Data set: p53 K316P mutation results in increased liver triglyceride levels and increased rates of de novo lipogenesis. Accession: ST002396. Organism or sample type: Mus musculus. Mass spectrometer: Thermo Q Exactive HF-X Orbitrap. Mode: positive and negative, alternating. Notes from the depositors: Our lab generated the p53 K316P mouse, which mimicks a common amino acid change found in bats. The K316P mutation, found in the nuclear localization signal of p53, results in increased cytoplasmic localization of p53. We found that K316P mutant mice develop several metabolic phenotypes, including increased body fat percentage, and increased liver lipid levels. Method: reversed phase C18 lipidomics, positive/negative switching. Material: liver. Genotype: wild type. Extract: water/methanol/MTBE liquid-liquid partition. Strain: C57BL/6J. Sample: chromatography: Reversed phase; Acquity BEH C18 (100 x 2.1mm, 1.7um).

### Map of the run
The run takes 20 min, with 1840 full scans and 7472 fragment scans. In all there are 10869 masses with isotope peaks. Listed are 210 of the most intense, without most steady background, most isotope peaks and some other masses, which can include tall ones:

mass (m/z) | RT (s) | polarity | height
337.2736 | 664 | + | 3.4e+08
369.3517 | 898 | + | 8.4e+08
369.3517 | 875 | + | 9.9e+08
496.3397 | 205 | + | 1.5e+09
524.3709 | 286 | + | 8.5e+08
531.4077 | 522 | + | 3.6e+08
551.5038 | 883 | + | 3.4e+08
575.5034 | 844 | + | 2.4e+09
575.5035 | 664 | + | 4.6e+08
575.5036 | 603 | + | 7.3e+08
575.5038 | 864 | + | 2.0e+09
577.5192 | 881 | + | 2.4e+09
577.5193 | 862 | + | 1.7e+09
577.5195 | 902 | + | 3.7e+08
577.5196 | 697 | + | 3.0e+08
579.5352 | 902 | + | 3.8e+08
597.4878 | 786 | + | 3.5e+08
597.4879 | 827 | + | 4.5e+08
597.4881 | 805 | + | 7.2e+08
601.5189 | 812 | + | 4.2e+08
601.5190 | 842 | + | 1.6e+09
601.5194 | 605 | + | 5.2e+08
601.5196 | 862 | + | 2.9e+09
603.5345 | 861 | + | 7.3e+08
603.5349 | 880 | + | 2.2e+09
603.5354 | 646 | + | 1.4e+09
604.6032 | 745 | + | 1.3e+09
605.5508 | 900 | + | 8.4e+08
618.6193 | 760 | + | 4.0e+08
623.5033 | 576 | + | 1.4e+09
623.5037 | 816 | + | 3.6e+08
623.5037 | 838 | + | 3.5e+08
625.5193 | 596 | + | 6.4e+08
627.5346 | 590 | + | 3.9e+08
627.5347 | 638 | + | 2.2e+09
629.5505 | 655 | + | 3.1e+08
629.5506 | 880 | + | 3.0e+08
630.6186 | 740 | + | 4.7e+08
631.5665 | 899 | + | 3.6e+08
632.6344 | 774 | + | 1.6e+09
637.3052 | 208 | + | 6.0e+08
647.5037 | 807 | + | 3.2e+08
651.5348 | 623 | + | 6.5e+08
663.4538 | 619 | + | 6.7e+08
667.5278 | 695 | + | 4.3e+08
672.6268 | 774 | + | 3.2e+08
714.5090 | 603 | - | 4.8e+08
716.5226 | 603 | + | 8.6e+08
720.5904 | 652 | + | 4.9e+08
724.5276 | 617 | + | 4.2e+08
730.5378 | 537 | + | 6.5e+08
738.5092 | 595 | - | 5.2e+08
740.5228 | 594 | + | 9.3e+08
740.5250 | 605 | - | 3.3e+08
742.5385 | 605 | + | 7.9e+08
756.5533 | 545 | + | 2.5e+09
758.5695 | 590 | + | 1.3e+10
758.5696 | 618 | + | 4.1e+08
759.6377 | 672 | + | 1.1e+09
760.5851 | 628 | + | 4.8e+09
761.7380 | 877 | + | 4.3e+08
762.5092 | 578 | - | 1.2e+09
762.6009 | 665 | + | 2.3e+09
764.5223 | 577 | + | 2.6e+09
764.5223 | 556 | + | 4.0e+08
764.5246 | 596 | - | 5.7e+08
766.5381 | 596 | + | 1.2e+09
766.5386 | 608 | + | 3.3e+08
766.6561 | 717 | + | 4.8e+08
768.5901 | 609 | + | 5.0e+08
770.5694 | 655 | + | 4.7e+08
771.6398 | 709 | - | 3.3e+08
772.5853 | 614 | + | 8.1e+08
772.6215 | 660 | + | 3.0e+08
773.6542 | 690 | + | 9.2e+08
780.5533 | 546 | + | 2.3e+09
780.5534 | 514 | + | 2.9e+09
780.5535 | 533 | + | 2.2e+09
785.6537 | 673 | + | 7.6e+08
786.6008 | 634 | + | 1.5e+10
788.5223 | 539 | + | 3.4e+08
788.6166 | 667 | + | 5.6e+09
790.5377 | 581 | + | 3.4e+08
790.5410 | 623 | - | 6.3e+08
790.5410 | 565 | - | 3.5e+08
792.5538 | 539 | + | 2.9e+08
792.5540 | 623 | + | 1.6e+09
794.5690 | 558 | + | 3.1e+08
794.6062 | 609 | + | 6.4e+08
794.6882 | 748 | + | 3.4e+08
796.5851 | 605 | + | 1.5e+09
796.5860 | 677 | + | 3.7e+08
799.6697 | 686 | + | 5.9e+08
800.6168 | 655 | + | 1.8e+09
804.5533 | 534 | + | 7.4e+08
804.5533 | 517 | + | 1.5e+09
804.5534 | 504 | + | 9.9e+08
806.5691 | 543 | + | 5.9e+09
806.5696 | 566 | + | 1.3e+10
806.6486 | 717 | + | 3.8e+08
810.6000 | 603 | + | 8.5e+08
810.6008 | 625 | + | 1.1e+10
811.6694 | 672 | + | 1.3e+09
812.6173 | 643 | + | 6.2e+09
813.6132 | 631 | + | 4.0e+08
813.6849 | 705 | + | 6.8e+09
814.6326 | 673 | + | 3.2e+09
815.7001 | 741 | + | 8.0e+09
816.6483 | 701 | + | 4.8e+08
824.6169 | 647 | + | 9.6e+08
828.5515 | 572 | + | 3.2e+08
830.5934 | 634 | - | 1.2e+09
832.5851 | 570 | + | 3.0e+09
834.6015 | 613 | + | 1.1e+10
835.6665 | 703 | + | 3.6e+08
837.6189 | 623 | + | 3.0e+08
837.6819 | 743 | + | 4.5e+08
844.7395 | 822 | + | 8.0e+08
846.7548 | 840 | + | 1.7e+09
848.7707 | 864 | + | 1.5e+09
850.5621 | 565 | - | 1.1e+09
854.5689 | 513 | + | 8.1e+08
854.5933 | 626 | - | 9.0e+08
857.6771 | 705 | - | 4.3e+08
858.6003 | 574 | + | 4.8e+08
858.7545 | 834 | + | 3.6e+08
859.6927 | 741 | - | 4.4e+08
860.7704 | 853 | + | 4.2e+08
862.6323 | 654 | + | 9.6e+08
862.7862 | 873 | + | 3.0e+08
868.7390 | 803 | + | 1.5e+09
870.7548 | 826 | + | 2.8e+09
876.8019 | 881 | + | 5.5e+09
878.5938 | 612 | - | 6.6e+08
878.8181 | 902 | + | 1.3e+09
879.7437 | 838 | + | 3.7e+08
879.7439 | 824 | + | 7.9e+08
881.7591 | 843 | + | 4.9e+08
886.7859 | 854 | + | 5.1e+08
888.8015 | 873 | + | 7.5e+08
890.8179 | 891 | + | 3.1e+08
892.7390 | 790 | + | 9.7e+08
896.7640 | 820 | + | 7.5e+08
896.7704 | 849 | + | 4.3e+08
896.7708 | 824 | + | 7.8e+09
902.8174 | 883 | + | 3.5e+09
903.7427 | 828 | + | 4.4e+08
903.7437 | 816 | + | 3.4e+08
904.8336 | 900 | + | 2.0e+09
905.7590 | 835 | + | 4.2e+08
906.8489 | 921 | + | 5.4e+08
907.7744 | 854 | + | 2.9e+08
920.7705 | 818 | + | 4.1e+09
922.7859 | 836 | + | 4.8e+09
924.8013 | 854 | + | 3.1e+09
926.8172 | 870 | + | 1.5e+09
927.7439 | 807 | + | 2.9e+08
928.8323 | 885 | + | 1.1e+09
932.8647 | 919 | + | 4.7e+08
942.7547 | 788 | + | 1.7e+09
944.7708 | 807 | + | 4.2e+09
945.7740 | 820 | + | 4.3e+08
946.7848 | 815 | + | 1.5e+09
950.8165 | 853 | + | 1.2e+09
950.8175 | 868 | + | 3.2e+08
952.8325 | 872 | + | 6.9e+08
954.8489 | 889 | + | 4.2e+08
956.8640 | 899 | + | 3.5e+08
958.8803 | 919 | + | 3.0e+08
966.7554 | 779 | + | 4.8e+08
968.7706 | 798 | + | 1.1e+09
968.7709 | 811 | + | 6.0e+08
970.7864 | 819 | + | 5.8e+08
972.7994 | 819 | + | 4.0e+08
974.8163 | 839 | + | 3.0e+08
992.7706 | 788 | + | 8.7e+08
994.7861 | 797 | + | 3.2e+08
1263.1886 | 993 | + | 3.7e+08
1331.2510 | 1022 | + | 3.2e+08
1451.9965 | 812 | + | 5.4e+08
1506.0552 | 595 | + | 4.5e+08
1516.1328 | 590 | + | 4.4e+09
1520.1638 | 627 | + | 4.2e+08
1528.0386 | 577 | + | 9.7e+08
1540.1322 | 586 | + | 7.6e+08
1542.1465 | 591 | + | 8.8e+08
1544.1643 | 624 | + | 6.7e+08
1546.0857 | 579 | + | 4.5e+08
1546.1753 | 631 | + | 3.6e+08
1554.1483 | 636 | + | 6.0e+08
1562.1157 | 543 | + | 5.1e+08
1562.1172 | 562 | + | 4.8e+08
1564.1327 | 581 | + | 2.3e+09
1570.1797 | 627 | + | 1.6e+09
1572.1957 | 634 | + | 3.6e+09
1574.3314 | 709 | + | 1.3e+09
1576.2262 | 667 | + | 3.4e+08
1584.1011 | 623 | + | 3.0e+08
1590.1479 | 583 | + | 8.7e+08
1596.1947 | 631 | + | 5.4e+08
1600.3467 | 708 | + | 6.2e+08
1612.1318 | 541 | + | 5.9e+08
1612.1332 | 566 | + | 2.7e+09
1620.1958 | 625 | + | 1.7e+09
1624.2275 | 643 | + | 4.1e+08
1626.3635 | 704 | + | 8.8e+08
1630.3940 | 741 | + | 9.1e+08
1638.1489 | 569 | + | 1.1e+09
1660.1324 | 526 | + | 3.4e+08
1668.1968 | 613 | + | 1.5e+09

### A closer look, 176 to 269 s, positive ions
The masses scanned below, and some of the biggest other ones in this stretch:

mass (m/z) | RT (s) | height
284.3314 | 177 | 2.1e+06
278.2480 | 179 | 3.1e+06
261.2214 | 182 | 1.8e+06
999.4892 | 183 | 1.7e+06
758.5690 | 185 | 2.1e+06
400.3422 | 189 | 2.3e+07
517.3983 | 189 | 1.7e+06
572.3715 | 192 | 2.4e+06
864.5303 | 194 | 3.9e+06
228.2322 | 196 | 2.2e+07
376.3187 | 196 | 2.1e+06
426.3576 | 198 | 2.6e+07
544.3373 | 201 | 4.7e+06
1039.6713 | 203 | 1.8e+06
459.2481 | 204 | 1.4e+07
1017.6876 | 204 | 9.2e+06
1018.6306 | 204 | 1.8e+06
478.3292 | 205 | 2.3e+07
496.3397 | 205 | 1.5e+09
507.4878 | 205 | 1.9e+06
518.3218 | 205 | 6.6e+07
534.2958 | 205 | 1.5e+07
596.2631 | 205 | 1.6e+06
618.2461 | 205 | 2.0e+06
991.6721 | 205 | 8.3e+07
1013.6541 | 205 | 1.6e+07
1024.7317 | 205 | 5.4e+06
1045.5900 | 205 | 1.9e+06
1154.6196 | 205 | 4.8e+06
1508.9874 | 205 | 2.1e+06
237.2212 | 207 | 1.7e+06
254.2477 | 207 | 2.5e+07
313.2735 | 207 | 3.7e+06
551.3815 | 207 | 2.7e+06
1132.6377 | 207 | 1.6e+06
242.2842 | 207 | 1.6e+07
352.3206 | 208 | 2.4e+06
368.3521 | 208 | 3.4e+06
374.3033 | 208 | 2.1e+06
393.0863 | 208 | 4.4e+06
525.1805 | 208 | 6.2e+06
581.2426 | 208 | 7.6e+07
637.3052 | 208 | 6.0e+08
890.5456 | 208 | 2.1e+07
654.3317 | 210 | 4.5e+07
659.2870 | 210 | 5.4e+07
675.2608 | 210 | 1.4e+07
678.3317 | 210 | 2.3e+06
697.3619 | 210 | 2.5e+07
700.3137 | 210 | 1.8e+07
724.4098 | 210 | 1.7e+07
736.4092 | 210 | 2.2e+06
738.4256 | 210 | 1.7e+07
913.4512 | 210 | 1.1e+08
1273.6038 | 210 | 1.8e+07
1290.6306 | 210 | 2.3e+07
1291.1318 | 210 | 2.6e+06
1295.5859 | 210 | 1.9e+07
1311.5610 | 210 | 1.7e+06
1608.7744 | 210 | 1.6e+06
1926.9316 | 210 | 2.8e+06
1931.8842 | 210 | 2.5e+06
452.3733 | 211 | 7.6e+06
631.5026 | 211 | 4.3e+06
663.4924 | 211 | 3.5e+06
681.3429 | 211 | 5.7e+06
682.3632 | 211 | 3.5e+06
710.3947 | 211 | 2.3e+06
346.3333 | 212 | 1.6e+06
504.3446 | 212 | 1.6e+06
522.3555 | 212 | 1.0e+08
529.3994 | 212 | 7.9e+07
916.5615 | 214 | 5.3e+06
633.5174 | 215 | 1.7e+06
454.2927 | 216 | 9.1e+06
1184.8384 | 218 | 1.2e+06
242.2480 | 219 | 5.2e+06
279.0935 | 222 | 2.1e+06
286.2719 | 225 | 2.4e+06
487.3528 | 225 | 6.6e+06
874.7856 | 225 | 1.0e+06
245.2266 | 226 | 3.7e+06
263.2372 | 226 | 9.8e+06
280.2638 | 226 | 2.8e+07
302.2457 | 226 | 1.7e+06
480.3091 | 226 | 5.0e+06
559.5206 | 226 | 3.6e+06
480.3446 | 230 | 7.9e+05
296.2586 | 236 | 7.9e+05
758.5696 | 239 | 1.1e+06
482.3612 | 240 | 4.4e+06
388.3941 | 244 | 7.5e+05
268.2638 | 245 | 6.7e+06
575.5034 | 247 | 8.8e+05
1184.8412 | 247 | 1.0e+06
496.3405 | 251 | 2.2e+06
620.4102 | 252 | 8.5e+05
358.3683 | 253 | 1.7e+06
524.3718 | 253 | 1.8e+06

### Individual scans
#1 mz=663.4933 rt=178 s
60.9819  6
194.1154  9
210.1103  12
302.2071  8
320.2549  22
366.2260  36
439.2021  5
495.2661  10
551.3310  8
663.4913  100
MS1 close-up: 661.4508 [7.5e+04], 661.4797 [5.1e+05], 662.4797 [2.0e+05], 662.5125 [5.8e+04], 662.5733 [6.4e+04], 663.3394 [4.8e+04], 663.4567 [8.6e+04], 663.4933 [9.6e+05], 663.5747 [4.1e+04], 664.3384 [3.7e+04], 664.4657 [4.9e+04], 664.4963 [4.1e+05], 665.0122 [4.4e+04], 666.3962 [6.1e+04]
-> Tentative composition C36H68N2NaO7+. The call may need more than this one scan.
Peak formulas, by exact mass:
  194.1154 C9H17NNaO2+
  210.1103 C9H17NNaO3+
  366.2260 C18H33NNaO5+
  663.4913 precursor
Ranked candidates for C36H68N2O7 [M+Na]+:
  CC(C)CCCCCCCCCCCC(=O)OC(CCCCCCCCCCC(C)C)CC(=O)NCC(=O)NC(CO)C(=O)O (19%)
  Topostin D (D640), CCCCCCCCCCCCCC(CC(=O)NCC(=O)NC(CO)C(=O)O)OC(=O)CCCCCCCCCCCC(C)C (4%)
  NAGlySer 15:0/16:0, CCCCCCCCCCCCCCC(=O)OC(CCCCCCCC)CCCCCCC(=O)NCC(=O)NC(CO)C(=O)O (3%)
  CC(C)CCCCCCCCCCCC(CC(=O)NCC(=O)NC(CO)C(=O)O)OC(=O)CCCCCCCCCCC(C)C (in silico) (3%)
  not listed (71%)

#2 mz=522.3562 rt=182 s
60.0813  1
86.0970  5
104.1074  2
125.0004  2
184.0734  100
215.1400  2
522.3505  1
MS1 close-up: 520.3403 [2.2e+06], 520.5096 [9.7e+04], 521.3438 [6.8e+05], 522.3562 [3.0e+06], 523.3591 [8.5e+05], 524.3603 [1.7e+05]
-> Fragments are those of a lysophosphatidylcholine. Mass fits LPC 18:1, C26H52NO7P, as [M+H]+.
Peak formulas, by exact mass:
  86.0970 C5H12N+
  184.0734 C5H15NO4P+

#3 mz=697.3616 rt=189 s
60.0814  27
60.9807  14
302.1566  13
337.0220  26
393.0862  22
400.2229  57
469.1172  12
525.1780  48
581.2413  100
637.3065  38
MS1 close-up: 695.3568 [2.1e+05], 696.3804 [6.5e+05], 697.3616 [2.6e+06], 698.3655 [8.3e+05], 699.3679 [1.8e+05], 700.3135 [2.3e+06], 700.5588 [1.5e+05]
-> Fragments with one fitting formula: 60.0814 C3H10N+.

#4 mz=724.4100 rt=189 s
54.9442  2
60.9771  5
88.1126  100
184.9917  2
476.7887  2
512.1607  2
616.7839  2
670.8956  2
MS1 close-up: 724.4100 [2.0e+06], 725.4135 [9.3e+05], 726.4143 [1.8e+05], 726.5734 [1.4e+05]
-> Tentative formulas, best first: C38H64NO8P2+, score 0.50. Fragments with one fitting formula: 88.1126 C5H14N+.

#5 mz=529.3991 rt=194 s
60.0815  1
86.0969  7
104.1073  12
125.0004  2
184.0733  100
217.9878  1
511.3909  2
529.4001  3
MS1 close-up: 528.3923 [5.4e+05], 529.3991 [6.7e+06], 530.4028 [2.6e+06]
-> Tentative formulas, best first: C32H53N2O4+, score 0.71; C25H58N2O7P+, score 0.25. Under C32H53N2O4+: fragments: 104.1073 C5H14NO+, 86.0969 C5H12N+.

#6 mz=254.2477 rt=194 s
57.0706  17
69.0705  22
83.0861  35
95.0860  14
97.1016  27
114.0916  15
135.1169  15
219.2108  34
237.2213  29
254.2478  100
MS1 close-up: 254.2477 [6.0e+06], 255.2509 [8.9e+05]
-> Likely formula C16H31NO ([M+H]+, ion C16H32NO+). Class: Fatty Acyls.
Peak formulas, by exact mass:
  57.0706 C4H9+
  69.0705 C5H9+
  83.0861 C6H11+
  95.0860 C7H11+
  97.1016 C7H13+
  114.0916 C6H12NO+
  135.1169 C10H15+
  219.2108 C16H27+ (H2O + NH3 lost)
  237.2213 C16H29O+ (NH3 lost)
  254.2478 precursor

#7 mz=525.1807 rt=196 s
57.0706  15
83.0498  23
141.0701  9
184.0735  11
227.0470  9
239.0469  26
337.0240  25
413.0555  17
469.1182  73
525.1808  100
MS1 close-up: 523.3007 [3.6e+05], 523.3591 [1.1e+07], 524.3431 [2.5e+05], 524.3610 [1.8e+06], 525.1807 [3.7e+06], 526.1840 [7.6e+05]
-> Likely formula C25H34O8P2 ([M+H]+, ion C25H35O8P2+).
Peak formulas, by exact mass:
  57.0706 C4H9+
  83.0498 C5H7O+
  141.0701 C11H9+
  227.0470 C10H12O4P+
  239.0469 C11H12O4P+
  337.0240 C11H15O8P2+
  413.0555 C17H19O8P2+
  469.1182 C21H27O8P2+ (C4H8 lost)
  525.1808 precursor
Ranked candidates for C25H34O8P2 [M+H]+:
  CC(C)(C)c1ccc(OP2(=O)OCC3(CO2)COP(=O)(Oc2ccc(C(C)(C)C)cc2)OC3)cc1 (in silico) (9%)
  CC(C)(C)c1ccccc1OP1(=O)OCC2(CO1)COP(=O)(Oc1ccccc1C(C)(C)C)OC2 (in silico) (4%)
  not listed (87%)

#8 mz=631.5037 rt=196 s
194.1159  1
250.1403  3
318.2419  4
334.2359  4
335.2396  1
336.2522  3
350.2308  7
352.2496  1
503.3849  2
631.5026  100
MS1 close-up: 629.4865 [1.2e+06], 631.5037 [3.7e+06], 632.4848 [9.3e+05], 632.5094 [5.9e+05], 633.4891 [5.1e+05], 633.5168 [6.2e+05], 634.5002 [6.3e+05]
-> Tentative composition C36H68N2NaO5+.
Peak formulas, by exact mass:
  194.1159 C9H17NNaO2+
  318.2419 C18H33NNaO2+
  334.2359 C18H33NNaO3+
  336.2522 C18H35NNaO3+
  350.2308 C18H33NNaO4+
  352.2496 C20H34NO4+
  503.3849 C28H52N2NaO4+
  631.5026 precursor

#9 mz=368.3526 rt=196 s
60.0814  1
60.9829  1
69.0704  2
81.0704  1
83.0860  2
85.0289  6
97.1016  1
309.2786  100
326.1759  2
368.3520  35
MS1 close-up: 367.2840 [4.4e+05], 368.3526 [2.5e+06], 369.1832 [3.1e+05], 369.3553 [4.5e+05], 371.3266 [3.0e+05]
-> Ion formula C23H46NO2+; adduct and structure open.

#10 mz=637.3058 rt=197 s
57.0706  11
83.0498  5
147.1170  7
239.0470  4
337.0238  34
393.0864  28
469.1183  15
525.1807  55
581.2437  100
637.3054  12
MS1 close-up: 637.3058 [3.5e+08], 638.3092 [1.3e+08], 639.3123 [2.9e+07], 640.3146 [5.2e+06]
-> Tentatively CC(C)(C)c1ccc(OP2(=O)OCC3(CO2)COP(=O)(Oc2ccc(C(C)(C)C)cc2C(C)(C)C)OC3)c(C(C)(C)C)c1 (C33H50O8P2, [M+H]+). Class: Organic phosphoric acids and derivatives.
Peak formulas, by exact mass:
  57.0706 C4H9+
  83.0498 C5H7O+
  147.1170 C11H15+
  337.0238 C11H15O8P2+
  393.0864 C15H23O8P2+
  469.1183 C21H27O8P2+
  525.1807 C25H35O8P2+
  581.2437 C29H43O8P2+ (C4H8 lost)
  637.3054 precursor
Ranked candidates for C33H50O8P2 [M+H]+:
  CC(C)(C)c1ccc(OP2(=O)OCC3(CO2)COP(=O)(Oc2ccc(C(C)(C)C)cc2C(C)(C)C)OC3)c(C(C)(C)C)c1 (65%)
  not listed (35%)

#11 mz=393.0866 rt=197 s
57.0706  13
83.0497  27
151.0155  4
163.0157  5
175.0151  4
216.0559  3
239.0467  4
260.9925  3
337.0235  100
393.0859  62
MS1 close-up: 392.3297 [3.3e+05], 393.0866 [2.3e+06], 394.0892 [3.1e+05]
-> Comes out with scan 10, which has this ion among its fragments, so it may be a piece broken off in the ion source. Without that clue: Fragments with one fitting formula: 83.0497 C5H7O+, 57.0706 C4H9+.

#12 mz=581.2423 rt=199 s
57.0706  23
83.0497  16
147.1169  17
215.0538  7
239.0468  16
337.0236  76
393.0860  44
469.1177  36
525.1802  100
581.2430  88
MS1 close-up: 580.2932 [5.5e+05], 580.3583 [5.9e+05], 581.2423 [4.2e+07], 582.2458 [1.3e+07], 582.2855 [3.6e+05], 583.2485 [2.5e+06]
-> Comes out with scan 10, whose fragments include this mass, so it may be a piece formed before the scan. Going by this scan only: Mass differences fit C4H8 to 525.1802. Fragments with one fitting formula: 147.1169 C11H15+, 83.0497 C5H7O+, 57.0706 C4H9+.

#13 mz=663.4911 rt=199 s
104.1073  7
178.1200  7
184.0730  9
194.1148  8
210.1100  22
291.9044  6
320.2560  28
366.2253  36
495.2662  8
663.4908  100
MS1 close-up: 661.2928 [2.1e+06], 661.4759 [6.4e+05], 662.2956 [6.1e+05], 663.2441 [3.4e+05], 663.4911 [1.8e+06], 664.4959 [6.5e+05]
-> Fragments with one fitting formula: 104.1073 C5H14NO+. Often a marker: 104.1073 (choline); isomers are possible.

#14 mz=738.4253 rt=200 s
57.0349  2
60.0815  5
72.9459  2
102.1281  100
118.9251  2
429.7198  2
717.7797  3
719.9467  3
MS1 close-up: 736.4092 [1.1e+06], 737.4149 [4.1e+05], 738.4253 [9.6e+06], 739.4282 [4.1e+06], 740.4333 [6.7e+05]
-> Tentative formulas, best first: C35H64NO15+, score 0.19. Fragments with one fitting formula: 102.1281 C6H16N+.

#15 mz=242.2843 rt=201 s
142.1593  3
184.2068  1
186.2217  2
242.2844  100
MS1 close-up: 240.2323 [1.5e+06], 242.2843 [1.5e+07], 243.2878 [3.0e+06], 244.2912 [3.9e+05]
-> Likely Tetrabutylammonium, CCCC[N+](CCCC)(CCCC)CCCC or a close isomer (C16H36N, [M]+). Class: Organonitrogen compounds.
Peak formulas, by exact mass:
  142.1593 C9H20N+
  184.2068 C12H26N+ (C4H10 lost)
  186.2217 C12H28N+ (C4H8 lost)
  242.2844 precursor
Ranked candidates for C16H36N [M]+:
  Tetrabutylammonium, CCCC[N+](CCCC)(CCCC)CCCC (48%)
  not listed (52%)

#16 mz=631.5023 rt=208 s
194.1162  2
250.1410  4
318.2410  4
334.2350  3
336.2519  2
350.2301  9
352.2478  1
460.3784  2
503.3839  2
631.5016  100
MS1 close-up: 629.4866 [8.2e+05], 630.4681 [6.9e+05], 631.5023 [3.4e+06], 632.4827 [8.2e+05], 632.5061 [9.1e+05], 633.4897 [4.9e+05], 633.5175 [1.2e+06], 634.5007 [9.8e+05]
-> Tentative composition C36H68N2NaO5+.
Peak formulas, by exact mass:
  194.1162 C9H17NNaO2+
  318.2410 C18H33NNaO2+
  336.2519 C18H35NNaO3+
  350.2301 C18H33NNaO4+
  352.2478 C18H35NNaO4+
  460.3784 C27H51NNaO3+
  503.3839 C28H52N2NaO4+
  631.5016 precursor

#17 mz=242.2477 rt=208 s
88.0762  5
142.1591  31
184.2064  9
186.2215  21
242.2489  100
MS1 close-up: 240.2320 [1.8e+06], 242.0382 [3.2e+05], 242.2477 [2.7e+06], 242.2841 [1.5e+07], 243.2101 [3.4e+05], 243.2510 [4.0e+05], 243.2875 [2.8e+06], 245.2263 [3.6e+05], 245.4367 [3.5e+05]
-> Likely formula C15H31NO ([M+H]+, ion C15H32NO+). The spectrum may be mixed.
Peak formulas, by exact mass:
  88.0762 C4H10NO+
  142.1591 C9H20N+
  184.2064 C12H26N+ (C3H6O lost)
  186.2215 C12H28N+ (C3H4O lost)
  242.2489 precursor

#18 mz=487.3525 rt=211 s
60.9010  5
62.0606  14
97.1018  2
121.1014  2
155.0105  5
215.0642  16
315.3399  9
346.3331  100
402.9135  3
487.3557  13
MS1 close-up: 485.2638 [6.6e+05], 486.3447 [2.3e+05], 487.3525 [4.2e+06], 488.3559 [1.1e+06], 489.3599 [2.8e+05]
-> Tentative formulas, best first: C29H47N2O4+, score 0.37. Fragments with one fitting formula: 62.0606 C2H8NO+.

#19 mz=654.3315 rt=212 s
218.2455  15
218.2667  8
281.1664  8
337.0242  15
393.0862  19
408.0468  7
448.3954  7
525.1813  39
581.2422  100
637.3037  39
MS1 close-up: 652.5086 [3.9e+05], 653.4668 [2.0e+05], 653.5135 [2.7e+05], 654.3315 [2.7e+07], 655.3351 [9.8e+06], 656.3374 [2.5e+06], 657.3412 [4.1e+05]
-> This mass peaks at the same time as that of scan 10, and together they fit one molecule, C33H50O8P2, as [M+H]+ there and [M+NH4]+ here. That would make the ion C33H54NO8P2+.

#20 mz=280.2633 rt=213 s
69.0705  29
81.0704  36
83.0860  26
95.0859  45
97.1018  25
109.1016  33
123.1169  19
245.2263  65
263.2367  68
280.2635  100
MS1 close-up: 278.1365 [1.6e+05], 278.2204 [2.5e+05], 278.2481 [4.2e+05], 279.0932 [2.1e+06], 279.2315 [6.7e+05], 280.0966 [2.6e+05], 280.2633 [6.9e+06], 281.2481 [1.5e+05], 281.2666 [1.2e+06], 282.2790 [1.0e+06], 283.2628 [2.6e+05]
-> Ion formula C18H34NO+; adduct and structure open.
Peak formulas, by exact mass:
  69.0705 C5H9+
  81.0704 C6H9+
  83.0860 C6H11+
  95.0859 C7H11+
  97.1018 C7H13+
  109.1016 C8H13+
  123.1169 C9H15+
  280.2635 precursor

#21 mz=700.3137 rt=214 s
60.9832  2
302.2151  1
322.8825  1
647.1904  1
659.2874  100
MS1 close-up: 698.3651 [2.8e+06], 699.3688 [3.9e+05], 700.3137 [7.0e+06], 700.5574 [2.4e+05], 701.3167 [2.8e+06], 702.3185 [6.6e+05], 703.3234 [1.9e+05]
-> Tentative composition C35H53NNaO8P2+.
Peak formulas, by exact mass:
  659.2874 C33H50NaO8P2+ (C2H3N lost)

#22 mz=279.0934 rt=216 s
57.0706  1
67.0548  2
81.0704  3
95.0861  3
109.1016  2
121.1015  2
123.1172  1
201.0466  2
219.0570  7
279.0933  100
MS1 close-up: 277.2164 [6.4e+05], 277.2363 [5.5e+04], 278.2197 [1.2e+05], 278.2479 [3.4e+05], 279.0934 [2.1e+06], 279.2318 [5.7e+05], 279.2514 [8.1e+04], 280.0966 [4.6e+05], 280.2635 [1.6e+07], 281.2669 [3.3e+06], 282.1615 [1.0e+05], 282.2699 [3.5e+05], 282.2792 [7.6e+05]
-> Ion formula C18H16OP+; adduct and structure open.

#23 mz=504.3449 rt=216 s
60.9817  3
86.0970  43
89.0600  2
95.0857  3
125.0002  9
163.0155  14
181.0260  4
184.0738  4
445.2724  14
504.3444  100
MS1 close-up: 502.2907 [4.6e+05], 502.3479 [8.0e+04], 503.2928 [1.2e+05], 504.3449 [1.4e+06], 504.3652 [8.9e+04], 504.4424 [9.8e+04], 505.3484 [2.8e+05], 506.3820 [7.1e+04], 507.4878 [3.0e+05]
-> This mass peaks at the same time as that of scan 2, and the two masses fit one molecule, C26H52NO7P, as [M+H]+ there and [M+H-H2O]+ here. That would make the ion C26H51NO6P+.
Peak formulas, by exact mass:
  86.0970 C5H12N+
  95.0857 C7H11+
  125.0002 C2H6O4P+
  163.0155 C5H8O4P+
  181.0260 C5H10O5P+
  184.0738 C5H15NO4P+
  445.2724 C23H42O6P+ (C3H9N lost)
  504.3444 precursor

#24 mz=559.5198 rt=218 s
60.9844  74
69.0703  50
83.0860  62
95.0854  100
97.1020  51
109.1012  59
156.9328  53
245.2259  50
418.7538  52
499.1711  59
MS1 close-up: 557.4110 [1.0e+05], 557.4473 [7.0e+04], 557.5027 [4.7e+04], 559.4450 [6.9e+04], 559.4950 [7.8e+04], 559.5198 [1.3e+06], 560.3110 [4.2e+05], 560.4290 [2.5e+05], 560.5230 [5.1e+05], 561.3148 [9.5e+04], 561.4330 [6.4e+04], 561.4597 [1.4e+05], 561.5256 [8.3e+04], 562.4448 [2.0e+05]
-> Comes out with scan 20, and the two masses fit one molecule, C18H33NO, as [M+H]+ there and [2M+H]+ here. So this ion is probably C36H67N2O2+.
Peak formulas, by exact mass:
  69.0703 C5H9+
  83.0860 C6H11+
  95.0854 C7H11+
  97.1020 C7H13+
  109.1012 C8H13+

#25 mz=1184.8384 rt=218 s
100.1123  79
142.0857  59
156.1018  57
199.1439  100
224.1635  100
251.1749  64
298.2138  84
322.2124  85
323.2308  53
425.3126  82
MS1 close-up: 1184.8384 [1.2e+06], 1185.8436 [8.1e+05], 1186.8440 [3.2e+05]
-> [M+H]+ of C62H109N11O11; a weak lead is CC=CCC(C)C=C1C(=O)NC(CC)C(=O)N(C)CC(=O)N(C)C(CC(C)C)C(=O)NC(C(C)C)C(=O)N(C)C(CC(C)C)C(=O)NC(C)C(=O)NC(C)C(=O)N(C)C(CC(C)C)C(=O)N(C)C(CC(C)C)C(=O)N(C)C(C(C)C)C(=O)N1C or something close to it.
Peak formulas, by exact mass:
  100.1123 C6H14N+
  156.1018 C8H14NO2+
  224.1635 C9H18N7+
  251.1749 C12H21N5O+•
  298.2138 C15H28N3O3+
  322.2124 C15H26N6O2+•
Ranked candidates:
  CC=CCC(C)C=C1C(=O)NC(CC)C(=O)N(C)CC(=O)N(C)C(CC(C)C)C(=O)NC(C(C)C)C(=O)N(C)C(CC(C)C)C(=O)NC(C)C(=O)NC(C)C(=O)N(C)C(CC(C)C)C(=O)N(C)C(CC(C)C)C(=O)N(C)C(C(C)C)C(=O)N1C as [M+H]+ (21%)
  CC=CCC(C)C1CC(C)C2C(=O)N(C)C1C(=O)NC(CC)C(=O)N(C)CC(=O)N(C)C(CC(C)C)C(=O)NC(C(C)C)C(=O)N(C)C(CC(C)C)C(=O)NC(C)C(=O)NC(C)C(=O)N(C)C(CC(C)C)C(=O)N(C)C(CC(C)C)C(=O)N2C as [M+H]+ (5%)
  Isocyclosporin A, CC=CCC(C)C1OC(=O)C(C(C)C)N(C)C(=O)C(CC(C)C)N(C)C(=O)C(CC(C)C)N(C)C(=O)C(C)NC(=O)C(C)NC(=O)C(CC(C)C)N(C)C(=O)C(C(C)C)NC(=O)C(CC(C)C)N(C)C(=O)CN(C)C(=O)C(CC)NC(=O)C1NC as [M+H-H2O]+ (3%)
  not listed (71%)

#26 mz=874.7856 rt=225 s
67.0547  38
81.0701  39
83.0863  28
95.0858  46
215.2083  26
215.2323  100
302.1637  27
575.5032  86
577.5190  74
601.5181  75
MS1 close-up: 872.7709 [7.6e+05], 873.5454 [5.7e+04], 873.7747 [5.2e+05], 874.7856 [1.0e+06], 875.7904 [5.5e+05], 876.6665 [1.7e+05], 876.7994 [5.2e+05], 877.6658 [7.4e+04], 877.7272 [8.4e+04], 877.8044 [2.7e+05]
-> triacylglycerol; TG 52:3; C55H100O6; [M+NH4]+.
Peak formulas, by exact mass:
  67.0547 C5H7+
  81.0701 C6H9+
  83.0863 C6H11+
  95.0858 C7H11+
  577.5190 C37H69O4+

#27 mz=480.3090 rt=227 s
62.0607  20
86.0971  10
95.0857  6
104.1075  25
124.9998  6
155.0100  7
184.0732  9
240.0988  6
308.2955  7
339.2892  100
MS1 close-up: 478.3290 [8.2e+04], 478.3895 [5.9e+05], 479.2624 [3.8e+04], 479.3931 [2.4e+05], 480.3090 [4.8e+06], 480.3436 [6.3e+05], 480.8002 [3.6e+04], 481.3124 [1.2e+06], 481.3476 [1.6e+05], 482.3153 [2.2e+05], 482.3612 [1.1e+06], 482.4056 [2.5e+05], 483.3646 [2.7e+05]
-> Ion formula C23H47NO7P+; adduct and structure open.

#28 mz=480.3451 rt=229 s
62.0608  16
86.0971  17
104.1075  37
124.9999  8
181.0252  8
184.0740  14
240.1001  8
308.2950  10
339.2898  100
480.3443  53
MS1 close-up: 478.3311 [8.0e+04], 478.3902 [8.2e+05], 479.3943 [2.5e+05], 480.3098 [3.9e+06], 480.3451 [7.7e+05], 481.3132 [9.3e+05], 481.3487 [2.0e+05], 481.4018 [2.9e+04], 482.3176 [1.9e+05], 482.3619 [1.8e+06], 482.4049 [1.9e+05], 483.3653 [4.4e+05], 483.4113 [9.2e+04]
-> Likely the lipid LPC O-16:1 (C24H50NO6P, [M+H]+). The spectrum may be mixed.
Peak formulas, by exact mass:
  62.0608 C2H8NO+
  86.0971 C5H12N+
  104.1075 C5H14NO+
  124.9999 C2H6O4P+
  184.0740 C5H15NO4P+
  240.1001 C8H19NO5P+
  308.2950 C20H38NO+
  339.2898 C21H39O3+
  480.3443 precursor

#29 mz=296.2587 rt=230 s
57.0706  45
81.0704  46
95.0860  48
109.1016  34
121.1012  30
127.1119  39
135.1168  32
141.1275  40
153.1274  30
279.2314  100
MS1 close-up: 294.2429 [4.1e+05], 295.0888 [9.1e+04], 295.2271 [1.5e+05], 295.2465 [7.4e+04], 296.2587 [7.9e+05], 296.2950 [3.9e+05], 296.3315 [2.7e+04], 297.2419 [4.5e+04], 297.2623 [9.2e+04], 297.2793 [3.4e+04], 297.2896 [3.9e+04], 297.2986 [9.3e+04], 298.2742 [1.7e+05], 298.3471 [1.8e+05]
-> Ion formula C18H34NO2+; adduct and structure open.
Peak formulas, by exact mass:
  57.0706 C4H9+
  81.0704 C6H9+
  95.0860 C7H11+
  109.1016 C8H13+
  121.1012 C9H13+
  127.1119 C8H15O+
  135.1168 C10H15+
  141.1275 C9H17O+
  153.1274 C10H17O+

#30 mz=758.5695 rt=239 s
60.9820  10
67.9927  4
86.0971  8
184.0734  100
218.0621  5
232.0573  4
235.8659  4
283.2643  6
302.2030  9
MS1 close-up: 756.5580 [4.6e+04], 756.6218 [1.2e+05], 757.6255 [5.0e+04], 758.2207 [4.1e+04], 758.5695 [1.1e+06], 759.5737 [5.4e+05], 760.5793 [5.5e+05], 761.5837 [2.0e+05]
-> PC 34:2, C42H80NO8P, [M+H]+; phosphatidylcholine by its class-specific fragments.
Peak formulas, by exact mass:
  86.0971 C5H12N+
  184.0734 C5H15NO4P+
  283.2643 C18H35O2+

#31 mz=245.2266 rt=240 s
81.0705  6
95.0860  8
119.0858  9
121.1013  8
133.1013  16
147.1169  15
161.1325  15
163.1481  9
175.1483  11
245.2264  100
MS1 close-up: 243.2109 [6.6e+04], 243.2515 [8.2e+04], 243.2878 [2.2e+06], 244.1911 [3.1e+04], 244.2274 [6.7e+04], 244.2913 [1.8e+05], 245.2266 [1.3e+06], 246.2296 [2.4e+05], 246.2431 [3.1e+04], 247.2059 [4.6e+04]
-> Ion formula C18H29+; adduct and structure open. May be an in-source fragment.
Peak formulas, by exact mass:
  81.0705 C6H9+
  95.0860 C7H11+
  119.0858 C9H11+
  121.1013 C9H13+
  133.1013 C10H13+
  147.1169 C11H15+ (C7H14 lost)
  161.1325 C12H17+ (C6H12 lost)
  163.1481 C12H19+ (C6H10 lost)
  175.1483 C13H19+ (C5H10 lost)
  245.2264 precursor

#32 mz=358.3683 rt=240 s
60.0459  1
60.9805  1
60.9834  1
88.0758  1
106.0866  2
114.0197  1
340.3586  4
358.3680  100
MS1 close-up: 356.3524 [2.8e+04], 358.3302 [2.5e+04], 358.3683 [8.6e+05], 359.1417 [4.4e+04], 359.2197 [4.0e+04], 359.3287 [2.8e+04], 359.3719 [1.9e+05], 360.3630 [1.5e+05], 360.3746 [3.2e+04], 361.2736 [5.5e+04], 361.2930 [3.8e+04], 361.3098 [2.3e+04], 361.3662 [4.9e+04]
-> Ion formula C22H48NO2+; adduct and structure open.
Peak formulas, by exact mass:
  340.3586 C22H46NO+ (H2O lost)
  358.3680 precursor

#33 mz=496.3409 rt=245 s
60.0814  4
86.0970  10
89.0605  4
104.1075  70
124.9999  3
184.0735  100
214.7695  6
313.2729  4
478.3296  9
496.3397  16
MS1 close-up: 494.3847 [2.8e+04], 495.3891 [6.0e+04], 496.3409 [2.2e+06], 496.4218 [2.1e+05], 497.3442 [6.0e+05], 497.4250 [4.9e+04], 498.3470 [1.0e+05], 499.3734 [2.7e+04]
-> lysophosphatidylcholine; LPC 16:0; C24H50NO7P; [M+H]+. The spectrum gives chain length, not branching or attachment site.
Peak formulas, by exact mass:
  86.0970 C5H12N+
  104.1075 C5H14NO+
  184.0735 C5H15NO4P+
  478.3296 C24H49NO6P+ (H2O lost)
  496.3397 precursor

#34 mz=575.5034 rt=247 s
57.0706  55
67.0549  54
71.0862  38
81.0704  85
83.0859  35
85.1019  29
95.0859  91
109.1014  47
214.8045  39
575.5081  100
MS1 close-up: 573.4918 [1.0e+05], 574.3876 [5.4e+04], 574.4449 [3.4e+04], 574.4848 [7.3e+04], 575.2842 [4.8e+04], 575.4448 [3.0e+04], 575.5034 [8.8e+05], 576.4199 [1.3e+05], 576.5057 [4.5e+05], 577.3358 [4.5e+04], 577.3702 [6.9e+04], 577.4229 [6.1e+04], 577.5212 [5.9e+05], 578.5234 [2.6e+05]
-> Ion formula C37H67O4+; adduct and structure open.
Peak formulas, by exact mass:
  57.0706 C4H9+
  67.0549 C5H7+
  71.0862 C5H11+
  81.0704 C6H9+
  83.0859 C6H11+
  85.1019 C6H13+
  95.0859 C7H11+
  109.1014 C8H13+
  575.5081 precursor

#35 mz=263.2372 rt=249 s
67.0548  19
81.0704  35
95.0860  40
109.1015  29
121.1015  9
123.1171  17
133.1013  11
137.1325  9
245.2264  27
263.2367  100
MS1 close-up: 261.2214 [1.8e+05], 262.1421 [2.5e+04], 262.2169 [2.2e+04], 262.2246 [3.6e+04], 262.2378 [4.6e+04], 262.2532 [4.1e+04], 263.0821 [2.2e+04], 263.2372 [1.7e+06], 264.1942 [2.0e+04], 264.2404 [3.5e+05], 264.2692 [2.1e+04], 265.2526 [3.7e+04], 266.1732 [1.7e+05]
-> Ion formula C18H31O+; adduct and structure open. Class: Fatty Acyls.
Peak formulas, by exact mass:
  67.0548 C5H7+
  81.0704 C6H9+
  95.0860 C7H11+
  109.1015 C8H13+
  121.1015 C9H13+
  123.1171 C9H15+
  133.1013 C10H13+
  137.1325 C10H17+
  245.2264 C18H29+ (H2O lost)
  263.2367 precursor

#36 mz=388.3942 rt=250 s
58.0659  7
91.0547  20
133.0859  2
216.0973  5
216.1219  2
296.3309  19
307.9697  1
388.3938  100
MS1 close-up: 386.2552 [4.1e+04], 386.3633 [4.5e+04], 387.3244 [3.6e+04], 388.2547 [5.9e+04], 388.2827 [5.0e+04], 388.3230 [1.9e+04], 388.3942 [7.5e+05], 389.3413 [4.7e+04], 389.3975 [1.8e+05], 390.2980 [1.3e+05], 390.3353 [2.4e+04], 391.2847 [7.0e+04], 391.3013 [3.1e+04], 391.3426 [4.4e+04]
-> N-Benzyldimethylstearyl ammonium, CCCCCCCCCCCCCCCCCC[N+](C)(C)Cc1ccccc1 or a close isomer (C27H50N, [M]+).
Peak formulas, by exact mass:
  58.0659 C3H8N+
  91.0547 C7H7+
  388.3938 precursor

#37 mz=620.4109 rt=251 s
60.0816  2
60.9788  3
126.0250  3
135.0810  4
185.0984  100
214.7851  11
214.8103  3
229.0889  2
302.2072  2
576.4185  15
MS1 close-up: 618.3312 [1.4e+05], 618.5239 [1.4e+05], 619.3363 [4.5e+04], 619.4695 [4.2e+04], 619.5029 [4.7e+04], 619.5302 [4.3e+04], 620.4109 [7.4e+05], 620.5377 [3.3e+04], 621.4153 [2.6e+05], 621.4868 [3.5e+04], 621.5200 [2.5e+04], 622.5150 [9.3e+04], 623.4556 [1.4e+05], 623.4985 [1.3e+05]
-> Not annotated.

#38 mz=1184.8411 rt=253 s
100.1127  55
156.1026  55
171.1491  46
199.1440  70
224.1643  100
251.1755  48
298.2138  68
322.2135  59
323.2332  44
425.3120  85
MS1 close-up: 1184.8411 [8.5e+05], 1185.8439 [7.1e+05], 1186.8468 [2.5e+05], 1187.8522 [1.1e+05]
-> Ion formula C62H110N11O11+; adduct and structure open.
Peak formulas, by exact mass:
  100.1127 C6H14N+
  156.1026 C8H14NO2+
  171.1491 C9H19N2O+
  199.1440 C10H19N2O2+
  224.1643 C11H20N4O+•
  251.1755 C14H23N2O2+
  298.2138 C15H28N3O3+
  322.2135 C17H28N3O3+
  323.2332 C18H31N2O3+

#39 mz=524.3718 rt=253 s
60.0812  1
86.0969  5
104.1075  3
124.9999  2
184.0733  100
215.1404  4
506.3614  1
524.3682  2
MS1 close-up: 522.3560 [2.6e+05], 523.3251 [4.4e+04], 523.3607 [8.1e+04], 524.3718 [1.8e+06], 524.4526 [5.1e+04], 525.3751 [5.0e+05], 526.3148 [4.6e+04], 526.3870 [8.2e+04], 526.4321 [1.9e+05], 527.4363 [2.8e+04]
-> Lipid: LPC 18:0 (C26H54NO7P, [M+H]+).
Peak formulas, by exact mass:
  86.0969 C5H12N+
  184.0733 C5H15NO4P+
  524.3682 precursor

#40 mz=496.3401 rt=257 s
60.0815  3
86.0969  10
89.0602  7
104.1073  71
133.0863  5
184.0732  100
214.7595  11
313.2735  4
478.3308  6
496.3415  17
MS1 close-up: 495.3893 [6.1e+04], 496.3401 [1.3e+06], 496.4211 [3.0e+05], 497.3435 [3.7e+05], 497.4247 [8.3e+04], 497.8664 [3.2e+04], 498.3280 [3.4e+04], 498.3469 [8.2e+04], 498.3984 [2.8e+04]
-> Fragments are those of a lysophosphatidylcholine. Mass fits LPC 16:0, C24H50NO7P, as [M+H]+.
Peak formulas, by exact mass:
  86.0969 C5H12N+
  104.1073 C5H14NO+
  184.0732 C5H15NO4P+
  478.3308 C24H49NO6P+ (H2O lost)
  496.3415 precursor

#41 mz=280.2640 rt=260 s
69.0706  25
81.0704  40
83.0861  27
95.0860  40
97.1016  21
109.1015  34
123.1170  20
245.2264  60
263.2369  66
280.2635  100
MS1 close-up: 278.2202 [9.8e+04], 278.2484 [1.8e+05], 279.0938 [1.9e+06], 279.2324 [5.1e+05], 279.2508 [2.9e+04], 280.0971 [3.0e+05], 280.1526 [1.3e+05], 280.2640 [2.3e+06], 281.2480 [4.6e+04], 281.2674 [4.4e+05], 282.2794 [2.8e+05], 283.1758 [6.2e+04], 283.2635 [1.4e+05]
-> Ion formula C18H34NO+; adduct and structure open.
Peak formulas, by exact mass:
  69.0706 C5H9+
  81.0704 C6H9+
  83.0861 C6H11+
  95.0860 C7H11+
  97.1016 C7H13+
  109.1015 C8H13+
  123.1170 C9H15+
  245.2264 C18H29+ (H2O + NH3 lost)
  263.2369 C18H31O+ (NH3 lost)
  280.2635 precursor

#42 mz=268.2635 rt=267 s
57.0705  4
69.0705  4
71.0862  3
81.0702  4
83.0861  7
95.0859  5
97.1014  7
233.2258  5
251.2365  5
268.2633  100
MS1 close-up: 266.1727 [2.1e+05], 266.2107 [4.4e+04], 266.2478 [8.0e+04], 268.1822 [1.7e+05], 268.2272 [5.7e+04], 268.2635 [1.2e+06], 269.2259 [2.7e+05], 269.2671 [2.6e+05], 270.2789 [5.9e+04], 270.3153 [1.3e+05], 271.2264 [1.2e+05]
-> Ion formula C17H34NO+; adduct and structure open. Class: Fatty Acyls.
Peak formulas, by exact mass:
  57.0705 C4H9+
  69.0705 C5H9+
  71.0862 C5H11+
  81.0702 C6H9+
  83.0861 C6H11+
  95.0859 C7H11+
  97.1014 C7H13+
  268.2633 precursor

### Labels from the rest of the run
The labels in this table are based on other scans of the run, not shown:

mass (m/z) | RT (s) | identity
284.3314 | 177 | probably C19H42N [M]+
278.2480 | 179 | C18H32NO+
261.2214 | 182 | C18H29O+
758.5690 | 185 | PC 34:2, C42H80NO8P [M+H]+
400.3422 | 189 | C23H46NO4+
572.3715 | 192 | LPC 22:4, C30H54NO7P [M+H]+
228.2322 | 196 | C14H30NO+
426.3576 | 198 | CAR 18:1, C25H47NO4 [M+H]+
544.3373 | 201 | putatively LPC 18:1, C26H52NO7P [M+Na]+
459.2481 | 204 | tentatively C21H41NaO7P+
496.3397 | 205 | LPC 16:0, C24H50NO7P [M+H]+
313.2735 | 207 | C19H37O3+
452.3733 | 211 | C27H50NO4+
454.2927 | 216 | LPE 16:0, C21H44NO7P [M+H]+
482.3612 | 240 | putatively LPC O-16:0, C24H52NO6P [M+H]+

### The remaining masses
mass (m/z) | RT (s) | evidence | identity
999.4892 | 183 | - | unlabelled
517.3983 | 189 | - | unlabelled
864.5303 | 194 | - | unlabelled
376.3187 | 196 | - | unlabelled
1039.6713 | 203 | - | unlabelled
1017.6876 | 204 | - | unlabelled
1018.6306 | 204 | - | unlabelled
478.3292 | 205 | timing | probably [M+H-H2O]+ of the molecule that gives 496.3397 (LPC 16:0)
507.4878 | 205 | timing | probably [2M+H]+ of the molecule that gives 254.2477 (C16H31NO)
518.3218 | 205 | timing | probably [M+Na]+ of the molecule that gives 496.3397 (LPC 16:0)
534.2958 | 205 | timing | probably [M+K]+ of the molecule that gives 496.3397 (LPC 16:0)
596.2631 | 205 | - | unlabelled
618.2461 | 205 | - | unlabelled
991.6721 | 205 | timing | probably [2M+H]+ of the molecule that gives 496.3397 (LPC 16:0)
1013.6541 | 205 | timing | probably [2M+Na]+ of the molecule that gives 496.3397 (LPC 16:0)
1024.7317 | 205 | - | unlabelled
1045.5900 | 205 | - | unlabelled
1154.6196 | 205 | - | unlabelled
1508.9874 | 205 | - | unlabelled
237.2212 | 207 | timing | probably [M+H-NH3]+ of the molecule that gives 254.2477 (C16H31NO)
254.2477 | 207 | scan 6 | probably C16H31NO [M+H]+
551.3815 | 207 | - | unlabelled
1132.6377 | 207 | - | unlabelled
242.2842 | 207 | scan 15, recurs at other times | likely Tetrabutylammonium or an isomer, C16H36N [M]+, usually a lab contaminant (perhaps background, or a peak's tail)
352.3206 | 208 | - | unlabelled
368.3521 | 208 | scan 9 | probably C23H46NO2+
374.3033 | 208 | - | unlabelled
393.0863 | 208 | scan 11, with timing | probably an in-source fragment of the molecule that gives 637.3052 (C33H50O8P2), usually a lab contaminant
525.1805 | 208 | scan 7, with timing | C25H35O8P2+, probably an in-source fragment of the molecule that gives 637.3052 (C33H50O8P2), usually a lab contaminant
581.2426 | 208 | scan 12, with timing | probably an in-source fragment of the molecule that gives 637.3052 (C33H50O8P2), usually a lab contaminant
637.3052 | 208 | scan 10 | tentatively CC(C)(C)c1ccc(OP2(=O)OCC3(CO2)COP(=O)(Oc2ccc(C(C)(C)C)cc2C(C)(C)C)OC3)c(C(C)(C)C)c1, C33H50O8P2 [M+H]+, usually a lab contaminant
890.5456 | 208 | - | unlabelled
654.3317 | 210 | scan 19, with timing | probably [M+NH4]+ of the molecule that gives 637.3052 (C33H50O8P2), usually a lab contaminant
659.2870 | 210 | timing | probably [M+Na]+ of the molecule that gives 637.3052 (C33H50O8P2), usually a lab contaminant
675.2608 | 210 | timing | probably [M+K]+ of the molecule that gives 637.3052 (C33H50O8P2), usually a lab contaminant
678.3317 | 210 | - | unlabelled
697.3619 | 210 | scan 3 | unlabelled
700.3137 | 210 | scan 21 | tentatively C35H53NNaO8P2+
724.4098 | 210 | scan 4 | unlabelled
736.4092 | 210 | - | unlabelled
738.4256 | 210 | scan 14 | unlabelled
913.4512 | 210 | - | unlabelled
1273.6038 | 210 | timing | probably [2M+H]+ of the molecule that gives 637.3052 (C33H50O8P2), usually a lab contaminant
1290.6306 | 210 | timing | probably [2M+NH4]+ of the molecule that gives 637.3052 (C33H50O8P2), usually a lab contaminant
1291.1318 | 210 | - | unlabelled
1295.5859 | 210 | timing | probably [2M+Na]+ of the molecule that gives 637.3052 (C33H50O8P2), usually a lab contaminant
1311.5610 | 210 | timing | probably [2M+K]+ of the molecule that gives 637.3052 (C33H50O8P2), usually a lab contaminant
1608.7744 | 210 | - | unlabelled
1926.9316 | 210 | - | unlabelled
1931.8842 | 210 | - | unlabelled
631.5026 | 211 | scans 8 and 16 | tentatively C36H68N2NaO5+
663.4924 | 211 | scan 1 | tentatively C36H68N2NaO7+
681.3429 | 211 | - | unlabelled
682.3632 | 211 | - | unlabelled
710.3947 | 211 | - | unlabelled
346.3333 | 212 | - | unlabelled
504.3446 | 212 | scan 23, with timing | probably [M+H-H2O]+ of the molecule that gives 522.3555 (LPC 18:1)
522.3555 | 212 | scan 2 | LPC 18:1, C26H52NO7P [M+H]+
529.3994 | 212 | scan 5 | unlabelled
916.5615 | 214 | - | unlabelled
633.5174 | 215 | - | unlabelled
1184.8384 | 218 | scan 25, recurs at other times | tentatively CC=CCC(C)C=C1C(=O)NC(CC)C(=O)N(C)CC(=O)N(C)C(CC(C)C)C(=O)NC(C(C)C)C(=O)N(C)C(CC(C)C)C(=O)NC(C)C(=O)NC(C)C(=O)N(C)C(CC(C)C)C(=O)N(C)C(CC(C)C)C(=O)N(C)C(C(C)C)C(=O)N1C or an isomer, C62H109N11O11 [M+H]+ (perhaps background, or a peak's tail)
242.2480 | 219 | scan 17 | probably C15H31NO [M+H]+ (the spectrum may be mixed)
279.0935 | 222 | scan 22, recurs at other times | probably C18H16OP+ (perhaps background, or a peak's tail)
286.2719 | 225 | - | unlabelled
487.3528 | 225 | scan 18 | unlabelled
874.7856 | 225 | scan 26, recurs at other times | TG 52:3, C55H100O6 [M+NH4]+ (perhaps background, or a peak's tail)
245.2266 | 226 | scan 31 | C18H29+
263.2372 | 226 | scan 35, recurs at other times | C18H31O+ (perhaps background, or a peak's tail)
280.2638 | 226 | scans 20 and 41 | C18H34NO+, which with 302.2457 and 559.5206 fits [M+H]+ of C18H33NO
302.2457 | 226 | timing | probably [M+Na]+ of the molecule that gives 280.2638 (C18H33NO)
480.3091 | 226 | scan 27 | probably C23H47NO7P+
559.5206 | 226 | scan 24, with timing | probably [2M+H]+ of the molecule that gives 280.2638 (C18H33NO)
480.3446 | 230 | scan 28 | likely LPC O-16:1, C24H50NO6P [M+H]+ (the spectrum may be mixed)
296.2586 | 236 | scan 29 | C18H34NO2+
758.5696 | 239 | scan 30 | PC 34:2, C42H80NO8P [M+H]+
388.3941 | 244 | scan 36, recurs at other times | N-Benzyldimethylstearyl ammonium or an isomer, C27H50N [M]+, usually a lab contaminant (perhaps background, or a peak's tail)
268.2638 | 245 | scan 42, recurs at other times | C17H34NO+ (perhaps background, or a peak's tail)
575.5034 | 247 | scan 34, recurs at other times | C37H67O4+ (perhaps background, or a peak's tail)
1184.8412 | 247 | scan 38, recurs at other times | C62H110N11O11+ (perhaps background, or a peak's tail)
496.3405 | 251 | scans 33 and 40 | LPC 16:0, C24H50NO7P [M+H]+
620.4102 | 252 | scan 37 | unlabelled
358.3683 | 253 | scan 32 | C22H48NO2+
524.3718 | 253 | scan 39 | LPC 18:0, C26H54NO7P [M+H]+

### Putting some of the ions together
- At 205 s, 6 masses probably come from one molecule, LPC 16:0 (C24H50NO7P): 496.3397 [M+H]+, 518.3218 [M+Na]+, 534.2958 [M+K]+, 478.3292 [M+H-H2O]+, 991.6721 [2M+H]+ and 1013.6541 [2M+Na]+.
- At 207 s, 3 masses probably come from one molecule, C16H31NO: 254.2477 [M+H]+, 507.4878 [2M+H]+ and 237.2212 [M+H-NH3]+.
- At 208 s, 11 masses probably come from one molecule, tentatively CC(C)(C)c1ccc(OP2(=O)OCC3(CO2)COP(=O)(Oc2ccc(C(C)(C)C)cc2C(C)(C)C)OC3)c(C(C)(C)C)c1 (C33H50O8P2), usually a lab contaminant: 637.3052 [M+H]+, 659.2870 [M+Na]+, 654.3317 [M+NH4]+, 675.2608 [M+K]+, 1273.6038 [2M+H]+, 1295.5859 [2M+Na]+, 1290.6306 [2M+NH4]+, 1311.5610 [2M+K]+, 393.0863 fragment, 525.1805 fragment and 581.2426 fragment.
- At 212 s, 2 masses probably come from one molecule, LPC 18:1 (C26H52NO7P): 522.3555 [M+H]+ and 504.3446 [M+H-H2O]+.
- At 226 s, 3 masses probably come from one molecule, C18H33NO: 280.2638 [M+H]+, 302.2457 [M+Na]+ and 559.5206 [2M+H]+.